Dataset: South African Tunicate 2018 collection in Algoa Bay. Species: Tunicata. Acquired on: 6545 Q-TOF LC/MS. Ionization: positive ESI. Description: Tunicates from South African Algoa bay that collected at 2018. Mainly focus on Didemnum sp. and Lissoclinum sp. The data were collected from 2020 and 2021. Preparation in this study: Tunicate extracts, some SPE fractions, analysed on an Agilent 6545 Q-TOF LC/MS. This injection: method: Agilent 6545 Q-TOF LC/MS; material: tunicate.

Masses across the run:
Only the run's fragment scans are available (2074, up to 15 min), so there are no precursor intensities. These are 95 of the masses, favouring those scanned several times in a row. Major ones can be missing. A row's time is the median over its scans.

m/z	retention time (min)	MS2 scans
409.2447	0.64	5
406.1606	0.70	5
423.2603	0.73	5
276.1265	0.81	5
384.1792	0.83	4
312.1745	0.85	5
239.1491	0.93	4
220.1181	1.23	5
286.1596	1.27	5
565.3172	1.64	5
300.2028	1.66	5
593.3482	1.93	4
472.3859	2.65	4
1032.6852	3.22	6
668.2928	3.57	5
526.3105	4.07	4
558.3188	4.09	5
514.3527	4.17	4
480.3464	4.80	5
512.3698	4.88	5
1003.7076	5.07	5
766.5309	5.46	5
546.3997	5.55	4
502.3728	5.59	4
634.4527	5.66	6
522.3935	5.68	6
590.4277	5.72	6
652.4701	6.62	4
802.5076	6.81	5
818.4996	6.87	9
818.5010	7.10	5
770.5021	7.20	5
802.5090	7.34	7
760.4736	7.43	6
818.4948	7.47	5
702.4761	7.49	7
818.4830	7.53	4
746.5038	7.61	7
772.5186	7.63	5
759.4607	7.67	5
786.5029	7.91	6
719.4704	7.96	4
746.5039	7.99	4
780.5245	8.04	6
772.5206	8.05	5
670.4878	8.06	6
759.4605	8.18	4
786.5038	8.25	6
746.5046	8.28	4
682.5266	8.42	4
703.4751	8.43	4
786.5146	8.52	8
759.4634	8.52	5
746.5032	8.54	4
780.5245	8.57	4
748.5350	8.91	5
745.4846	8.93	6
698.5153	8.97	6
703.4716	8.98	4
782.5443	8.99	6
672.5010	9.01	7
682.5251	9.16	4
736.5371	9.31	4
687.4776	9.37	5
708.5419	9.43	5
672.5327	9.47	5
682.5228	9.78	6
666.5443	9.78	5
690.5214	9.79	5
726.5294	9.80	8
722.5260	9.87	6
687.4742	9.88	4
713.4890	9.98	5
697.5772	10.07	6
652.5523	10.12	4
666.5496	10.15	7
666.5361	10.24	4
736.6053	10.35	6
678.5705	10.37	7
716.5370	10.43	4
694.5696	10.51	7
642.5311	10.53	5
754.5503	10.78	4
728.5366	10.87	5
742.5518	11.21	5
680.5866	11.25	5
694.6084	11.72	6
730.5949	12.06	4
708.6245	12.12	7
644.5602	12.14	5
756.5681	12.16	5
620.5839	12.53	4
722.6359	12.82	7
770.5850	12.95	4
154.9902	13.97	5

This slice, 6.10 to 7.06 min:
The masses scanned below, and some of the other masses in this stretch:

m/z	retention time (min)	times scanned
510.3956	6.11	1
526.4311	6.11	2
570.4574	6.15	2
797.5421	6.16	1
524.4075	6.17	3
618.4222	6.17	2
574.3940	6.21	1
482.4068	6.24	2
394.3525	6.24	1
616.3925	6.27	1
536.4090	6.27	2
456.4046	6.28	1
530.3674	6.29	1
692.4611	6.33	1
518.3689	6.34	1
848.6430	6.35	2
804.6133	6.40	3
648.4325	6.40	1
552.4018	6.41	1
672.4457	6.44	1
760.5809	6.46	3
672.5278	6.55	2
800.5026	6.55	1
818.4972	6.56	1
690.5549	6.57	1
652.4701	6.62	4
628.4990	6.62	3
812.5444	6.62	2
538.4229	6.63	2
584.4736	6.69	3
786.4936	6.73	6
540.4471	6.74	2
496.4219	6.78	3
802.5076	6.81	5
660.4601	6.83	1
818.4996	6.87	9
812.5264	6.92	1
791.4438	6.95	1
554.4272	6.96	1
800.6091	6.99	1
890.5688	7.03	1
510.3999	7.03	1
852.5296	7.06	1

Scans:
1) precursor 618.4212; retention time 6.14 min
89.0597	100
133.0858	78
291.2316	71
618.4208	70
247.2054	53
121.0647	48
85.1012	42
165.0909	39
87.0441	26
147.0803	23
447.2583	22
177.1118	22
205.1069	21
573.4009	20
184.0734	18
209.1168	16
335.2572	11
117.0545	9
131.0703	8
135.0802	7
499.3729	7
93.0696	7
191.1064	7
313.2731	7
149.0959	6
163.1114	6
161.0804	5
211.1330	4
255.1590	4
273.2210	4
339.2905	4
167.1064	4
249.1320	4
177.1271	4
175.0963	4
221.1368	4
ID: Likely formula C32H56O10 ([M+NH4]+, ion C32H60NO10+).
Peak formulas, by exact mass:
85.1012: C6H13+
87.0441: C4H7O2+
89.0597: C4H9O2+
93.0696: C7H9+
117.0545: C5H9O3+
121.0647: C8H9O+
131.0703: C6H11O3+
133.0858: C6H13O3+
135.0802: C9H11O+
147.0803: C10H11O+
149.0959: C10H13O+
161.0804: C7H13O4+
163.1114: C11H15O+
165.0909: C10H13O2+
167.1064: C10H15O2+
177.1118: C8H17O4+
191.1064: C12H15O2+
205.1069: C9H17O5+
209.1168: C12H17O3+
211.1330: C12H19O3+
247.2054: C17H27O+
249.1320: C11H21O6+
255.1590: C14H23O4+
273.2210: C19H29O+
291.2316: C19H31O2+
313.2731: C19H37O3+
335.2572: C21H35O3+
339.2905: C21H39O3+
447.2583: C22H39O9+
573.4009: C31H57O9+
618.4208: C32H60NO10+ precursor

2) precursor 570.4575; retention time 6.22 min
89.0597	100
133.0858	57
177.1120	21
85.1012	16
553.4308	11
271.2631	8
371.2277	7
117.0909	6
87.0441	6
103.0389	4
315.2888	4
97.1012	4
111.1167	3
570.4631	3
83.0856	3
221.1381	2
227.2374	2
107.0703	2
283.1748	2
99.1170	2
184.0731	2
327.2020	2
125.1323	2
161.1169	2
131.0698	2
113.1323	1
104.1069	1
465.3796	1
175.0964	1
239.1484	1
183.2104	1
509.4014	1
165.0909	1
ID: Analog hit: Polidocanol | CCCCCCCCCCCCOCCOCCOCCOCCOCCOCCOCCOCCOCCO | [M+NH4]+ | delta -30.0106 | -CH2O. (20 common, 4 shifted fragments) Formula C29H60O9, [M+NH4]+. Treat the relationship as a lead only.
Peak formulas, by exact mass:
83.0856: C6H11+
85.1012: C6H13+
87.0441: C4H7O2+
89.0597: C4H9O2+
97.1012: C7H13+
99.1170: C7H15+
107.0703: C4H11O3+
111.1167: C8H15+
113.1323: C8H17+
117.0909: C6H13O2+
125.1323: C9H17+
131.0698: C6H11O3+
133.0858: C6H13O3+
161.1169: C8H17O3+
175.0964: C8H15O4+
177.1120: C8H17O4+
183.2104: C13H27+
221.1381: C10H21O5+
227.2374: C15H31O+
239.1484: C10H23O6+
271.2631: C17H35O2+
283.1748: C12H27O7+
327.2020: C14H31O8+
371.2277: C16H35O9+
553.4308: C29H61O9+
570.4631: C29H64NO9+ precursor

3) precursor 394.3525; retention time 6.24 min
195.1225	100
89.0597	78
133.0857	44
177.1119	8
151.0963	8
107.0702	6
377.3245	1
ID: Likely formula C21H44O5 ([M+NH4]+, ion C21H48NO5+). Class: Organooxygen compounds.
Ranked candidates for C21H44O5 [M+NH4]+:
2-[2-[2-(2-tridecoxyethoxy)ethoxy]ethoxy]ethanol, CCCCCCCCCCCCCOCCOCCOCCOCCO, p=13%
2-[2-[2-(2-tridecan-7-yloxyethoxy)ethoxy]ethoxy]ethanol, CCCCCCC(CCCCCC)OCCOCCOCCOCCO, p=6%
CCCCCCCCCCCC(C)OCCOCCOCCOCCO (in silico), p=4%
not listed, p=77%
Peak formulas, by exact mass:
107.0702: C4H11O3+
151.0963: C6H15O4+
195.1225: C8H19O5+

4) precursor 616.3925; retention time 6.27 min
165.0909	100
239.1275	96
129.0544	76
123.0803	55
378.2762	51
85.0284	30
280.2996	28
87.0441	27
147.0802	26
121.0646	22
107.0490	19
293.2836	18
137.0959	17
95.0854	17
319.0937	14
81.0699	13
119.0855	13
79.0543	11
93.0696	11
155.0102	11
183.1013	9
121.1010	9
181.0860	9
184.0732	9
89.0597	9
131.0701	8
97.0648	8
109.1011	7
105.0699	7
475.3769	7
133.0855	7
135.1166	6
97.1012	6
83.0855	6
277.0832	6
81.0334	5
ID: Fragments with one fitting formula: 135.1166 C10H15+, 121.1010 C9H13+, 119.0855 C9H11+, 109.1011 C8H13+, 105.0699 C8H9+, 97.1012 C7H13+, 95.0854 C7H11+, 93.0696 C7H9+, 89.0597 C4H9O2+, 87.0441 C4H7O2+, 85.0284 C4H5O2+, 83.0855 C6H11+, 81.0699 C6H9+, 79.0543 C6H7+.

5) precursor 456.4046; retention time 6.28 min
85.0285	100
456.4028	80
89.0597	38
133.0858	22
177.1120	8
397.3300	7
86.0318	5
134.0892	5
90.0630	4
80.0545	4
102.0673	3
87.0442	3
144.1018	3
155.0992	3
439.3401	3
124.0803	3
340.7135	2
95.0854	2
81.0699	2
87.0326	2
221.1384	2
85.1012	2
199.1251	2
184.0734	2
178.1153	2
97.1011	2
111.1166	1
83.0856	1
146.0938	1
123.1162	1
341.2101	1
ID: [M+H]+ of CAR 20:0, C27H53NO4 (rule-based lipid annotation).
Peak formulas, by exact mass:
85.0285: C4H5O2+
397.3300: C24H45O4+
456.4028: C27H54NO4+ precursor

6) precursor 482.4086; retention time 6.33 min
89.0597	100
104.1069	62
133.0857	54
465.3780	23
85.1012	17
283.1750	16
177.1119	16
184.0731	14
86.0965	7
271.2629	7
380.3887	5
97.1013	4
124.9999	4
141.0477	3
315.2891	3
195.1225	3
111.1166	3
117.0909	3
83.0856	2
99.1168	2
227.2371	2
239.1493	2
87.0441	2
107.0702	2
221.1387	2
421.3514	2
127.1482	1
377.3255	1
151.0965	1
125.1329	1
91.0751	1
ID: Fragments with one fitting formula: 104.1069 C5H14NO+, 89.0597 C4H9O2+, 86.0965 C5H12N+, 85.1012 C6H13+. Often a marker: 104.1069 (choline), 89.0597 (polyethylene glycol unit); isomers are possible.

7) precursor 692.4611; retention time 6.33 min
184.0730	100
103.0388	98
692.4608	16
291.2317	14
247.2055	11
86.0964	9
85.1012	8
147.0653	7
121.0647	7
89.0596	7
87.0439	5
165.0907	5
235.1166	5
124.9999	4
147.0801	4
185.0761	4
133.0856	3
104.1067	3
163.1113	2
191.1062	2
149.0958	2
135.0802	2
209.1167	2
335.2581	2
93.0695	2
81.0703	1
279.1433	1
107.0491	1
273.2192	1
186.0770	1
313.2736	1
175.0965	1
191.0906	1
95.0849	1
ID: Precursor ion composition C39H67NO7P+; no structure assigned.
Peak formulas, by exact mass:
85.1012: C6H13+
86.0964: C5H12N+
87.0439: C4H7O2+
103.0388: C4H7O3+
121.0647: C8H9O+
124.9999: C2H6O4P+
147.0653: C6H11O4+
165.0907: C10H13O2+
247.2055: C17H27O+
291.2317: C19H31O2+
692.4608: C39H67NO7P+ precursor

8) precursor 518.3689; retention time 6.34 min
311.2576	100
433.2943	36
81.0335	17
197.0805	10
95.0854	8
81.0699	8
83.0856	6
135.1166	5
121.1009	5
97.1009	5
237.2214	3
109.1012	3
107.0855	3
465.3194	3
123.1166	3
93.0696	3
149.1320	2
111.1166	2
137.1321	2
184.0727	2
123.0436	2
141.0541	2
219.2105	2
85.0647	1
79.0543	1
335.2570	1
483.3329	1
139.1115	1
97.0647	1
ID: Formula candidates: C27H52NO8+ 0.45. Fragments with one fitting formula: 135.1166 C10H15+, 121.1009 C9H13+, 95.0854 C7H11+, 83.0856 C6H11+, 81.0699 C6H9+.

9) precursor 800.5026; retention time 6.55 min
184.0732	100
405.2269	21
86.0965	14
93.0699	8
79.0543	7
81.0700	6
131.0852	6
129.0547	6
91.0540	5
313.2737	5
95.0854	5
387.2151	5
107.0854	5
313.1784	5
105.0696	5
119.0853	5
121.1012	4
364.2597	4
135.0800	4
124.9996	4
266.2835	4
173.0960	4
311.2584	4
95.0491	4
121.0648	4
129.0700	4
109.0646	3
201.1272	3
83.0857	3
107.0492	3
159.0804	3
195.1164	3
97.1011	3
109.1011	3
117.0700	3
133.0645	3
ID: Fragments with one fitting formula: 131.0852 C10H11+, 107.0854 C8H11+, 95.0854 C7H11+, 93.0699 C7H9+, 91.0540 C7H7+, 86.0965 C5H12N+, 81.0700 C6H9+, 79.0543 C6H7+.

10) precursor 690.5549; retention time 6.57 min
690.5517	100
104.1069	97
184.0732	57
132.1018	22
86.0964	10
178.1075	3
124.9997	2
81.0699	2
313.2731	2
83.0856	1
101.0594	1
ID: Fragments with one fitting formula: 104.1069 C5H14NO+, 86.0964 C5H12N+. Often a marker: 104.1069 (choline); isomers are possible.

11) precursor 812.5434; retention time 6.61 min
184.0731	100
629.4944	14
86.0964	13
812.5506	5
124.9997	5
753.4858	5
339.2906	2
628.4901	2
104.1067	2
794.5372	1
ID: Best ion formula, uncertain: C44H79NO10P+. This scan alone may not settle the call.
Peak formulas, by exact mass:
86.0964: C5H12N+
124.9997: C2H6O4P+
812.5506: C44H79NO10P+ precursor

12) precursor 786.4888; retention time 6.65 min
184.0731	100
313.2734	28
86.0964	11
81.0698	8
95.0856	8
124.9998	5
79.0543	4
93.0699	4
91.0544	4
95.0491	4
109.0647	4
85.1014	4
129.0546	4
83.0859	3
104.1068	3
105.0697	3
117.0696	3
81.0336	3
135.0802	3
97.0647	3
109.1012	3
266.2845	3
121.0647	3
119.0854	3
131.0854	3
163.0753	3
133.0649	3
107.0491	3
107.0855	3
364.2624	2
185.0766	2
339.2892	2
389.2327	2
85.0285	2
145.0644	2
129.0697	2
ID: Fragments with one fitting formula: 95.0856 C7H11+, 86.0964 C5H12N+, 81.0698 C6H9+.

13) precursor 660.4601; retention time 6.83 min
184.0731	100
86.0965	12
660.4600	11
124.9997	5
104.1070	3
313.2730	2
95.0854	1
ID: The ion is C35H67NO8P+. Class: Glycerophospholipids.
Peak formulas, by exact mass:
86.0965: C5H12N+
124.9997: C2H6O4P+
660.4600: C35H67NO8P+ precursor

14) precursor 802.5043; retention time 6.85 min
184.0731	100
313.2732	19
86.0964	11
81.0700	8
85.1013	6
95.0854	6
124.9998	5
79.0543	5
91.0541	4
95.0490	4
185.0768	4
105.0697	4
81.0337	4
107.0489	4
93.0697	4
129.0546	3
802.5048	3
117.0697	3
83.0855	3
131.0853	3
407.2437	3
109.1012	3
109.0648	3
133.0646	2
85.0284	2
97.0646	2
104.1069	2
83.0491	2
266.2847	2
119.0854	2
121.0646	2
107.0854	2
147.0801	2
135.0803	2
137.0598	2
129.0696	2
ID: Fragments with one fitting formula: 95.0854 C7H11+, 86.0964 C5H12N+, 85.1013 C6H13+, 81.0700 C6H9+.

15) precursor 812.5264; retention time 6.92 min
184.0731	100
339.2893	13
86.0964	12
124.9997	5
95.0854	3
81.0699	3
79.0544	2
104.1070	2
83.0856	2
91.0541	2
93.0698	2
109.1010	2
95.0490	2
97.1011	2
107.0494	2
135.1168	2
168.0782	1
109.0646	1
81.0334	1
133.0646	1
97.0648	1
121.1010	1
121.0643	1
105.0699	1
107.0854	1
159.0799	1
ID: Precursor ion composition C47H75NO8P+; no structure assigned.
Peak formulas, by exact mass:
86.0964: C5H12N+
124.9997: C2H6O4P+
339.2893: C21H39O3+

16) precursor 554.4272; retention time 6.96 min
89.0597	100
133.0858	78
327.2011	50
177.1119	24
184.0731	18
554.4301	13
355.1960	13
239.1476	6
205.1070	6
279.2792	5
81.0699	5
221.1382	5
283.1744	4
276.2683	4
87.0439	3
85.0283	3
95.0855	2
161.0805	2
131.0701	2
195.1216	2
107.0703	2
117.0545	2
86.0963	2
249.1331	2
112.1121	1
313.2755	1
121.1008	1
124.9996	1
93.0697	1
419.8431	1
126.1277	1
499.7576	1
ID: Likely formula C28H56O9 ([M+NH4]+, ion C28H60NO9+).
Peak formulas, by exact mass:
81.0699: C6H9+
89.0597: C4H9O2+
133.0858: C6H13O3+
177.1119: C8H17O4+
205.1070: C9H17O5+
221.1382: C10H21O5+
239.1476: C10H23O6+
283.1744: C12H27O7+
327.2011: C14H31O8+
355.1960: C15H31O9+
554.4301: C28H60NO9+ precursor

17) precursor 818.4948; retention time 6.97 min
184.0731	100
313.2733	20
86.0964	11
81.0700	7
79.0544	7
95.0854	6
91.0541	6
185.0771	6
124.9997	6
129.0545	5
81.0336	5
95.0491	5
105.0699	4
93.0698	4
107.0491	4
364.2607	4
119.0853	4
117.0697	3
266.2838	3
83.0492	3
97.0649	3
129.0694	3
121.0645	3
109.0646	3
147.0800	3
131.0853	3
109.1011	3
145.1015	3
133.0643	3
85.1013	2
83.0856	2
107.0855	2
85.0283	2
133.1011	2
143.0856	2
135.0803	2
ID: Fragments with one fitting formula: 95.0854 C7H11+, 91.0541 C7H7+, 86.0964 C5H12N+, 81.0700 C6H9+, 79.0544 C6H7+.

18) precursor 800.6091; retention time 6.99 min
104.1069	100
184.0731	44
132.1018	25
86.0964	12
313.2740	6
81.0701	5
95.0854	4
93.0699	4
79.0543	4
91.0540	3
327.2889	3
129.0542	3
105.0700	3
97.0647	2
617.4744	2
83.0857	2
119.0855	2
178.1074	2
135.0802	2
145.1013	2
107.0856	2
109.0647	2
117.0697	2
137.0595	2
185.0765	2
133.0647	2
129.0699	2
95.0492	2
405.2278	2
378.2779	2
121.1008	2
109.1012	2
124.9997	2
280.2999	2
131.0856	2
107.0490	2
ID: Fragments with one fitting formula: 104.1069 C5H14NO+, 86.0964 C5H12N+, 81.0701 C6H9+. Often a marker: 104.1069 (choline); isomers are possible.

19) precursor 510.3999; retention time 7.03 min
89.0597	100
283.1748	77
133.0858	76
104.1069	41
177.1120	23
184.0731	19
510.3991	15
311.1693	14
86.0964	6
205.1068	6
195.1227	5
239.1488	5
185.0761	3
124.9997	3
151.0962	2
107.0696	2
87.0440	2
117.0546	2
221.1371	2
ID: The ion is C26H56NO8+.
Peak formulas, by exact mass:
89.0597: C4H9O2+
133.0858: C6H13O3+
177.1120: C8H17O4+
195.1227: C8H19O5+
205.1068: C9H17O5+
239.1488: C10H23O6+
283.1748: C12H27O7+
311.1693: C13H27O8+
510.3991: C26H56NO8+ precursor

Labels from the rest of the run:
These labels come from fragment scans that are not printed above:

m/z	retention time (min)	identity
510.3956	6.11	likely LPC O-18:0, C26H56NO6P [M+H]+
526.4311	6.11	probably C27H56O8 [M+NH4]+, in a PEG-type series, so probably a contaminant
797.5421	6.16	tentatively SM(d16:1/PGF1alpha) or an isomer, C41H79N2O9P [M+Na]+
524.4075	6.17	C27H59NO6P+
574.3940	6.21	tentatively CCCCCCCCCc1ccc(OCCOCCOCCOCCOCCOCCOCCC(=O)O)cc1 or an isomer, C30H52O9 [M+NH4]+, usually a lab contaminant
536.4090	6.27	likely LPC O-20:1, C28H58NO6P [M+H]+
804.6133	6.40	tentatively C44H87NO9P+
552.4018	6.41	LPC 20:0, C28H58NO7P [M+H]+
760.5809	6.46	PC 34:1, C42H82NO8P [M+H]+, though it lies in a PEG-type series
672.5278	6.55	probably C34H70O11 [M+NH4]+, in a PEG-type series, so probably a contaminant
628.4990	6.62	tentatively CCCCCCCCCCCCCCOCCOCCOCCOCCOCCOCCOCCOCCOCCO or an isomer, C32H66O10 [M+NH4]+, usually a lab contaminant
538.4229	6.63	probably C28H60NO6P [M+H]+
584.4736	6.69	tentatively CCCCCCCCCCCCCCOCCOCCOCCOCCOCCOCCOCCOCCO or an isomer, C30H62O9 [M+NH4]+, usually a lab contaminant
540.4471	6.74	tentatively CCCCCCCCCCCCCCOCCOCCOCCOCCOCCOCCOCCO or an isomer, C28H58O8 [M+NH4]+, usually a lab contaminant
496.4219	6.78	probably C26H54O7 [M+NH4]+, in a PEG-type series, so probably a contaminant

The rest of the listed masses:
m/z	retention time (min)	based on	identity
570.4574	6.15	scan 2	probably C29H60O9 [M+NH4]+, in a PEG-type series, so probably a contaminant
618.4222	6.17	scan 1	probably C32H56O10 [M+NH4]+
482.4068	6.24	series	probably a PEG-type polymer or detergent, in a series with steps of C2H4O
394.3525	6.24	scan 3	probably C21H44O5 [M+NH4]+, in a PEG-type series, so probably a contaminant
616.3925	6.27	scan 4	unknown
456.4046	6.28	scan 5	CAR 20:0, C27H53NO4 [M+H]+
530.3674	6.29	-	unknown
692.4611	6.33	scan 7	C39H67NO7P+
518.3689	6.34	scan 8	unknown
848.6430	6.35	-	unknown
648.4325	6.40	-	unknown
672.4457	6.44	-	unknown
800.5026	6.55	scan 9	unknown
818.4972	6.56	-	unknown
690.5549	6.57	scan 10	unknown
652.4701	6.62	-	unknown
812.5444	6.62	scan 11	tentatively C44H79NO10P+
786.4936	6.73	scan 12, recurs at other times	unknown (perhaps background, or a peak's tail)
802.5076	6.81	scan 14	unknown
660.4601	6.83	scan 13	C35H67NO8P+
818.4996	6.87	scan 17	unknown
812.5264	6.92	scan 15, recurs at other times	C47H75NO8P+ (perhaps background, or a peak's tail)
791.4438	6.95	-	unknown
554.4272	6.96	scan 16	probably C28H56O9 [M+NH4]+
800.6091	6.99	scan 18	unknown
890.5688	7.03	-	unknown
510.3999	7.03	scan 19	C26H56NO8+
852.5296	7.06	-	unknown